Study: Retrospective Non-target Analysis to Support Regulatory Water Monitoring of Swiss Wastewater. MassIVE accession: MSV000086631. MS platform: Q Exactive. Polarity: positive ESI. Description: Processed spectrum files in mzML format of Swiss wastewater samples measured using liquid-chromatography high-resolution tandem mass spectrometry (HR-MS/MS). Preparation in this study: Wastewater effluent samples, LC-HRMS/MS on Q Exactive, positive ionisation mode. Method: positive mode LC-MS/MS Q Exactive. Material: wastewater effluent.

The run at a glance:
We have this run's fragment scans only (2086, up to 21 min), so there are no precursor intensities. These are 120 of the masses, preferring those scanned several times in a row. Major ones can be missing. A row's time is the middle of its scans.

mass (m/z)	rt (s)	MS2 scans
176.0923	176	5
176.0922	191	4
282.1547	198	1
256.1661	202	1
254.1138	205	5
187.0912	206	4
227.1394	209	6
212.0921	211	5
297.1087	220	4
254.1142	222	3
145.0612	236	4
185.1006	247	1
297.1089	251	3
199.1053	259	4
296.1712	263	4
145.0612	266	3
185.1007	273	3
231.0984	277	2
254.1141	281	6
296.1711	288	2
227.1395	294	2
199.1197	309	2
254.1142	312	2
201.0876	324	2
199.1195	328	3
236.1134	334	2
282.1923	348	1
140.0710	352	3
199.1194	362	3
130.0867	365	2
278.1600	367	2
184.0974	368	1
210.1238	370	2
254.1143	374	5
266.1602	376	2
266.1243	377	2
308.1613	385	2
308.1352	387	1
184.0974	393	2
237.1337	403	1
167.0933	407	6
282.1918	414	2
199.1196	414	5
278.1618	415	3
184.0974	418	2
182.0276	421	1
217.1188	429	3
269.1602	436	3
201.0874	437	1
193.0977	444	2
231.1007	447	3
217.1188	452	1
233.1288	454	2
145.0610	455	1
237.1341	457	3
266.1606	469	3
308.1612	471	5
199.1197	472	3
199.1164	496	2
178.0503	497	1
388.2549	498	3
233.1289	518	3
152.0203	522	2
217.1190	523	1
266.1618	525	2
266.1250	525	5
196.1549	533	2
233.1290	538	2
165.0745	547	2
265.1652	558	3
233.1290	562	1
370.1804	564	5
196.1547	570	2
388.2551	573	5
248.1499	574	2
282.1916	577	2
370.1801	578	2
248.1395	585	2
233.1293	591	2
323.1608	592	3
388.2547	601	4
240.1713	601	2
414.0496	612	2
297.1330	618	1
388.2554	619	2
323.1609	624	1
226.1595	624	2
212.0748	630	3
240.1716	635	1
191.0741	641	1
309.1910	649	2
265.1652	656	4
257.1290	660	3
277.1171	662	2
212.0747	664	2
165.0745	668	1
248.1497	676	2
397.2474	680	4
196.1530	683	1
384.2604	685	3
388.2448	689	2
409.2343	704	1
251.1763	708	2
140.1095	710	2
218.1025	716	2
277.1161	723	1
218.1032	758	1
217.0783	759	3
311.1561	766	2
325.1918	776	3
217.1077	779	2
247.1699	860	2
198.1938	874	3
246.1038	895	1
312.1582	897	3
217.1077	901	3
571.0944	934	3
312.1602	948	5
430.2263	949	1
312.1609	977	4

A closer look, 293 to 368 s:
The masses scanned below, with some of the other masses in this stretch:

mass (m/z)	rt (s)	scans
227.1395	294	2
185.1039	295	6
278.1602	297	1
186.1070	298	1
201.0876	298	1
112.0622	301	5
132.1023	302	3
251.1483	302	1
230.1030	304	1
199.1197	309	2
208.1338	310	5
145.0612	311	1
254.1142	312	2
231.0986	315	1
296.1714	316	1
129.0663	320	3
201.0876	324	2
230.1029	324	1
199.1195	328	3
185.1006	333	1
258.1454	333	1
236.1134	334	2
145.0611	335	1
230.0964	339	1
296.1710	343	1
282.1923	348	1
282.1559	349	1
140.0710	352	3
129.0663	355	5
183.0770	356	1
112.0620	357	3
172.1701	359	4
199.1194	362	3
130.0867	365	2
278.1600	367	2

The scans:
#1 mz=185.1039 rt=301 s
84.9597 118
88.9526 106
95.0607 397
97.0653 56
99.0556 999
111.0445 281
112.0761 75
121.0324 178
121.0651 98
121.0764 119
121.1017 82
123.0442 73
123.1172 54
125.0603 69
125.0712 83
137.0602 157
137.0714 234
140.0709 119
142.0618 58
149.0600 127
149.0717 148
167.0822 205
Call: The ion is C7H13N4O2+. Confidence 0.91.
Annotated peaks:
  95.0607 C5H7N2+ (loss of C2H6N2O2)
  99.0556 C4H7N2O+ (loss of C3H6N2O)
  112.0761 C6H10NO+ (loss of CH3N3O)
  125.0712 C6H9N2O+ (loss of CH4N2O)
  142.0618 C5H8N3O2+ (loss of C2H5N)

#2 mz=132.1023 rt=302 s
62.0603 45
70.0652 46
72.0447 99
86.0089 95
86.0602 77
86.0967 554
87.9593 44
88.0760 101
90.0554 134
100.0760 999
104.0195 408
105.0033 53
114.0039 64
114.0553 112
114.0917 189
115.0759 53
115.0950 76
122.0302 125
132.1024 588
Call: C6H14NO2+; most likely C6H13NO2 as [M+H]+. No structure assigned. Confidence 0.98.
Annotated peaks:
  62.0603 C2H8NO+ (loss of C4H6O)
  70.0652 C4H8N+ (loss of C2H6O2)
  72.0447 C3H6NO+ (loss of C3H8O)
  86.0602 C4H8NO+ (loss of C2H6O)
  86.0967 C5H12N+ (loss of CH2O2)
  88.0760 C4H10NO+ (loss of C2H4O)
  90.0554 C3H8NO2+ (loss of C3H6)
  100.0760 C5H10NO+ (loss of CH4O)
  114.0917 C6H12NO+ (loss of H2O)
  115.0759 C6H11O2+ (loss of NH3)
  132.1024 C6H14NO2+ precursor
Chance of each structure for C6H13NO2 [M+H]+:
  Leucine, CC(C)CC(N)C(=O)O 0.13
  NAE 4:0, CCCC(=O)NCCO 0.05
  N-(2-hydroxyethyl)-2-methylpropanamide, CC(C)C(=O)NCCO 0.03
  not listed 0.79

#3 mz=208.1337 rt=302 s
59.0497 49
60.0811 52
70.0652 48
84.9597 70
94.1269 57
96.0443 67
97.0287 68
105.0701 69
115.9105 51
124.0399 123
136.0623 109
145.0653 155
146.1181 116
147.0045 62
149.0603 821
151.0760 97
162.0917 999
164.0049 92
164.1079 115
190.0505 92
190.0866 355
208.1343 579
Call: The ion is C12H18NO2+. Confidence 1.00.
Annotated peaks:
  59.0497 C3H7O+
  60.0811 C3H10N+
  70.0652 C4H8N+
  96.0443 C5H6NO+
  97.0287 C5H5O2+
  105.0701 C8H9+
  124.0399 C6H6NO2+ (loss of C6H12)
  145.0653 C10H9O+
  149.0603 C9H9O2+ (loss of C3H9N)
  151.0760 C9H11O2+ (loss of C3H7N)
  162.0917 C10H12NO+ (loss of C2H6O)
  164.1079 C10H14NO+ (loss of C2H4O)
  208.1343 C12H18NO2+ precursor

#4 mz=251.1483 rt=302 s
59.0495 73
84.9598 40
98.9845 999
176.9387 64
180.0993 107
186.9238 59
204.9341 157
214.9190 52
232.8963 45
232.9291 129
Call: Likely inorganic or metal-containing ion. Confidence 0.80.

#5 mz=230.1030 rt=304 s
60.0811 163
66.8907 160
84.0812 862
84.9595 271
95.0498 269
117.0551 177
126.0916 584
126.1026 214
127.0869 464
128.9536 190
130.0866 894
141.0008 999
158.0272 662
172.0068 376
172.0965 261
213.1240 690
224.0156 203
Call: Best ion formula, uncertain: C10H16NO5+. Some main peaks are unassigned, so the spectrum may be mixed.

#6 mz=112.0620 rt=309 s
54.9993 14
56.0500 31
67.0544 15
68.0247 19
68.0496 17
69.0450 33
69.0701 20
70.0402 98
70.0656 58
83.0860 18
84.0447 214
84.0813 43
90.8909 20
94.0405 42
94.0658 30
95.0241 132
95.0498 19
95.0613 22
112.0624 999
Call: The ion is C3H6N5+.

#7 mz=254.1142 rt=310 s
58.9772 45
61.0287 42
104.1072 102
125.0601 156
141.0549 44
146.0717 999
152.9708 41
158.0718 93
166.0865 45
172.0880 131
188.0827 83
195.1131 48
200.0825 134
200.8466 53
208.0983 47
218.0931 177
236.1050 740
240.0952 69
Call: C11H16N3O4+; most likely C11H15N3O4 as [M+H]+. No structure assigned. Confidence 0.92.
Annotated peaks:
  61.0287 C2H5O2+
  125.0601 C7H9O2+
  141.0549 C7H9O3+
  146.0717 C8H8N3+
  158.0718 C9H8N3+
  166.0865 C9H12NO2+ (loss of C2H4N2O2)
  172.0880 C10H10N3+
  188.0827 C10H10N3O+
  195.1131 C10H15N2O2+ (loss of CHNO2)
  200.0825 C11H10N3O+ (loss of 3 H2O)
  218.0931 C11H12N3O2+ (loss of 2 H2O)

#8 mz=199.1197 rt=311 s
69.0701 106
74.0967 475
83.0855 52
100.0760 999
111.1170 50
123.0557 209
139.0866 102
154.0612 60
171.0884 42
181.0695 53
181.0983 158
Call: C8H15N4O2+; most likely C8H14N4O2 as [M+H]+. No structure assigned. Confidence 0.86.
Annotated peaks:
  69.0701 C5H9+
  74.0967 C4H12N+
  83.0855 C6H11+
  100.0760 C5H10NO+ (loss of C3H5N3O)
  123.0557 C6H7N2O+ (loss of C2H8N2O)
  139.0866 C7H11N2O+ (loss of CH4N2O)
  154.0612 C6H8N3O2+ (loss of C2H7N)
  171.0884 C6H11N4O2+ (loss of C2H4)

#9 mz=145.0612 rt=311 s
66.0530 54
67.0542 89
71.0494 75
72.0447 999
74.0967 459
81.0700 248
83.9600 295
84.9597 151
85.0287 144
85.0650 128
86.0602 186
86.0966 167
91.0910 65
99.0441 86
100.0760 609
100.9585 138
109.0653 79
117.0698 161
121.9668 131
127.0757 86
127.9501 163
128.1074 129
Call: The ion is C5H9N2O3+. This scan alone may not settle the call. Some main peaks are unassigned, so the spectrum may be mixed.

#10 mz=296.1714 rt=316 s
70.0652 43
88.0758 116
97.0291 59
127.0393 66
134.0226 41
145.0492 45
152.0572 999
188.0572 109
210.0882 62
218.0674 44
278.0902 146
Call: Best ion formula, uncertain: C12H26NO7+. This scan alone may not settle the call. Some main peaks are unassigned, so the spectrum may be mixed.

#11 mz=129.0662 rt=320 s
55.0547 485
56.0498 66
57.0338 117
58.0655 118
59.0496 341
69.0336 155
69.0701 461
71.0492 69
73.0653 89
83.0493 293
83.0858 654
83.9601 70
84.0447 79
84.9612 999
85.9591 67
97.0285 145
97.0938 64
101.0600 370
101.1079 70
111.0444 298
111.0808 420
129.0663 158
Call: The ion is C5H9N2O2+.

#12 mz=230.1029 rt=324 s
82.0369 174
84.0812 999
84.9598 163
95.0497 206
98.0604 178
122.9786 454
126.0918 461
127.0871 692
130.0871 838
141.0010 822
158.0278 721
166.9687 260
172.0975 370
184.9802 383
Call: Best ion formula, uncertain: C10H16NO5+. Some main peaks are unassigned, so the spectrum may be mixed.

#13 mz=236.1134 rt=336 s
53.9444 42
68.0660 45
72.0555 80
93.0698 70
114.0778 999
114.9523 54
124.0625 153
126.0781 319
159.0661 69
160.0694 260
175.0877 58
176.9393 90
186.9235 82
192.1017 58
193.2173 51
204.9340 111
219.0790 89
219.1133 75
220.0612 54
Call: Small ions: 159.0661 C7H11O4+, 72.0555 C2H6N3+.

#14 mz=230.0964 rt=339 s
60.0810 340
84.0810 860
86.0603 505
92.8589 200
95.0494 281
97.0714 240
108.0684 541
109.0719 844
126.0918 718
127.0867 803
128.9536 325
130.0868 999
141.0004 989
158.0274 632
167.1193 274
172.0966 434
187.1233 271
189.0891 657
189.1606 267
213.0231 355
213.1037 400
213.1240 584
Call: Best ion formula, uncertain: C9H16N3O2S+. Confidence 0.59.
Annotated peaks:
  60.0810 C3H10N+
  84.0810 C5H10N+
  86.0603 C4H8NO+
  95.0494 C6H7O+
  108.0684 C6H8N2+•
  126.0918 C7H12NO+
  127.0867 C6H11N2O+
  130.0868 C6H12NO2+
  141.0004 C6H5O2S+ (loss of C3H11N3)
  158.0274 C6H8NO2S+ (loss of C3H8N2)
  167.1193 C9H15N2O+ (loss of HNOS)

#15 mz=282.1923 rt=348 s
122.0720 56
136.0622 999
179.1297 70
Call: Small ions: 136.0622 C5H6N5+, 122.0720 C6H8N3+.

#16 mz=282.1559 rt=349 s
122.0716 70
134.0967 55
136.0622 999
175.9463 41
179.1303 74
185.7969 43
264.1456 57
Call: Small ions: 136.0622 C5H6N5+, 122.0716 C6H8N3+.

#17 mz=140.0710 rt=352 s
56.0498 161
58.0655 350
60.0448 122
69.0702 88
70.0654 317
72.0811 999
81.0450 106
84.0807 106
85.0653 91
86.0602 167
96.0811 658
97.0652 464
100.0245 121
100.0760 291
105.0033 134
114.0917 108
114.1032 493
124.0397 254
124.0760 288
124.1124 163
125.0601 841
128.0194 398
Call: The ion is C7H10NO2+. Confidence 0.98.
Annotated peaks:
  56.0498 C3H6N+ (loss of C4H4O2)
  58.0655 C3H8N+ (loss of C4H2O2)
  60.0448 C2H6NO+ (loss of C5H4O)
  69.0702 C5H9+ (loss of C2HNO2)
  70.0654 C4H8N+ (loss of C3H2O2)
  84.0807 C5H10N+ (loss of C2O2)
  85.0653 C5H9O+ (loss of C2HNO)
  86.0602 C4H8NO+ (loss of C3H2O)
  96.0811 C6H10N+ (loss of CO2)
  97.0652 C6H9O+ (loss of HNCO)
  124.0397 C6H6NO2+ (loss of CH4)

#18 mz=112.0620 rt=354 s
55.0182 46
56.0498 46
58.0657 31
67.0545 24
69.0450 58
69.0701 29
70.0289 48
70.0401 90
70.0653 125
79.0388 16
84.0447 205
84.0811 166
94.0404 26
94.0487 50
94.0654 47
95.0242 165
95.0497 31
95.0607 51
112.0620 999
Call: The ion is C3H6N5+.

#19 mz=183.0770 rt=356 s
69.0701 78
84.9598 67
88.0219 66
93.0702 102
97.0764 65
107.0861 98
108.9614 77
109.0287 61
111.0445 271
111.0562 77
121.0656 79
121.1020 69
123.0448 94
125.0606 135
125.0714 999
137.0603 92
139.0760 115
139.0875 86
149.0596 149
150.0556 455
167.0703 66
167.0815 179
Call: C8H11N2O3+; most likely C8H10N2O3 as [M+H]+. No structure assigned. Confidence 0.84.
Annotated peaks:
  69.0701 C5H9+
  93.0702 C7H9+ (loss of CH2N2O3)
  97.0764 C5H9N2+ (loss of C3H2O3)
  109.0287 C6H5O2+ (loss of C2H6N2O)
  111.0445 C6H7O2+ (loss of C2H4N2O)
  111.0562 C5H7N2O+ (loss of C3H4O2)
  123.0448 C7H7O2+ (loss of CH4N2O)
  125.0606 C7H9O2+ (loss of CH2N2O)
  125.0714 C6H9N2O+ (loss of C2H2O2)
  139.0875 C7H11N2O+ (loss of CO2)

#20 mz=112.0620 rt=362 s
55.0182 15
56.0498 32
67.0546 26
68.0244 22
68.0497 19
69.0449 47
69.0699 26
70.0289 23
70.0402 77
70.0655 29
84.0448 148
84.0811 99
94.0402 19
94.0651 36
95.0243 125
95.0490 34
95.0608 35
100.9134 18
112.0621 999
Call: The ion is C3H6N5+.

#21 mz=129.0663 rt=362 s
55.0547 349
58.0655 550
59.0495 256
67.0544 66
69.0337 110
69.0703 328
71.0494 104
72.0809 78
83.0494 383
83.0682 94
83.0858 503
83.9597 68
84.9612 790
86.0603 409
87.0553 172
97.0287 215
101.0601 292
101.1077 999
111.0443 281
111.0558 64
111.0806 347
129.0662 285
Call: C5H9N2O2+; most likely C5H8N2O2 as [M+H]+. No structure assigned.

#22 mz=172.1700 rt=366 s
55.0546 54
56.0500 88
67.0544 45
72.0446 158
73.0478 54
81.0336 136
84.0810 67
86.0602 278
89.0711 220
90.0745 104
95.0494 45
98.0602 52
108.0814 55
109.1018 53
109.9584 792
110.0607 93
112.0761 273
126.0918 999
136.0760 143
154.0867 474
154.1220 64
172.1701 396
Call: Best ion formula, uncertain: C10H22NO+.

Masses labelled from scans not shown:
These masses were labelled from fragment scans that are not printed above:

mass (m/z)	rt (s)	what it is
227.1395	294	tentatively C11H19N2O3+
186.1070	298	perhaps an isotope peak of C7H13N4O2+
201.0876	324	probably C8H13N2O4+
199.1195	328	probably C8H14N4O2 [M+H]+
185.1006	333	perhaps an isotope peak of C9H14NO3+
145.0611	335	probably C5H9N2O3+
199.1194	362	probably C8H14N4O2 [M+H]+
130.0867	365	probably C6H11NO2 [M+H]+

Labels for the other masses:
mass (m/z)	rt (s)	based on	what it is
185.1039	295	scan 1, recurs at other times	C7H13N4O2+ (perhaps background, or a peak's tail)
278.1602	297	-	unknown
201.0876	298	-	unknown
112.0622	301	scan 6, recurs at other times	probably C3H6N5+ (perhaps background, or a peak's tail)
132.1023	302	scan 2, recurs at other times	probably C6H13NO2 [M+H]+ (perhaps background, or a peak's tail)
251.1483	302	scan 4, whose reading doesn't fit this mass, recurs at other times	unknown (perhaps background, or a peak's tail)
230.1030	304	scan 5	tentatively C10H16NO5+ (the spectrum may be mixed)
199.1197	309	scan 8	probably C8H14N4O2 [M+H]+
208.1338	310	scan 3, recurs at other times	C12H18NO2+ (perhaps background, or a peak's tail)
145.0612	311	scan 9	probably C5H9N2O3+ (the spectrum may be mixed)
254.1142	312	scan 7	probably C11H15N3O4 [M+H]+
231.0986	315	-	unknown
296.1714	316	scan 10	tentatively C12H26NO7+ (the spectrum may be mixed)
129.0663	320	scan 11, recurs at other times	probably C5H9N2O2+ (perhaps background, or a peak's tail)
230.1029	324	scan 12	tentatively C10H16NO5+ (the spectrum may be mixed)
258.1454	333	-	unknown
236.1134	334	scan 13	unknown
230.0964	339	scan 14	tentatively C9H16N3O2S+
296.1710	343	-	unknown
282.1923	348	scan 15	unknown
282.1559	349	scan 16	unknown
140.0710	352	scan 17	C7H10NO2+
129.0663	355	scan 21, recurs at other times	probably C5H8N2O2 [M+H]+ (perhaps background, or a peak's tail)
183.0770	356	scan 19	probably C8H10N2O3 [M+H]+
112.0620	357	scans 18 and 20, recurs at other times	probably C3H6N5+ (perhaps background, or a peak's tail)
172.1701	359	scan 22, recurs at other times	tentatively C10H22NO+ (perhaps background, or a peak's tail)
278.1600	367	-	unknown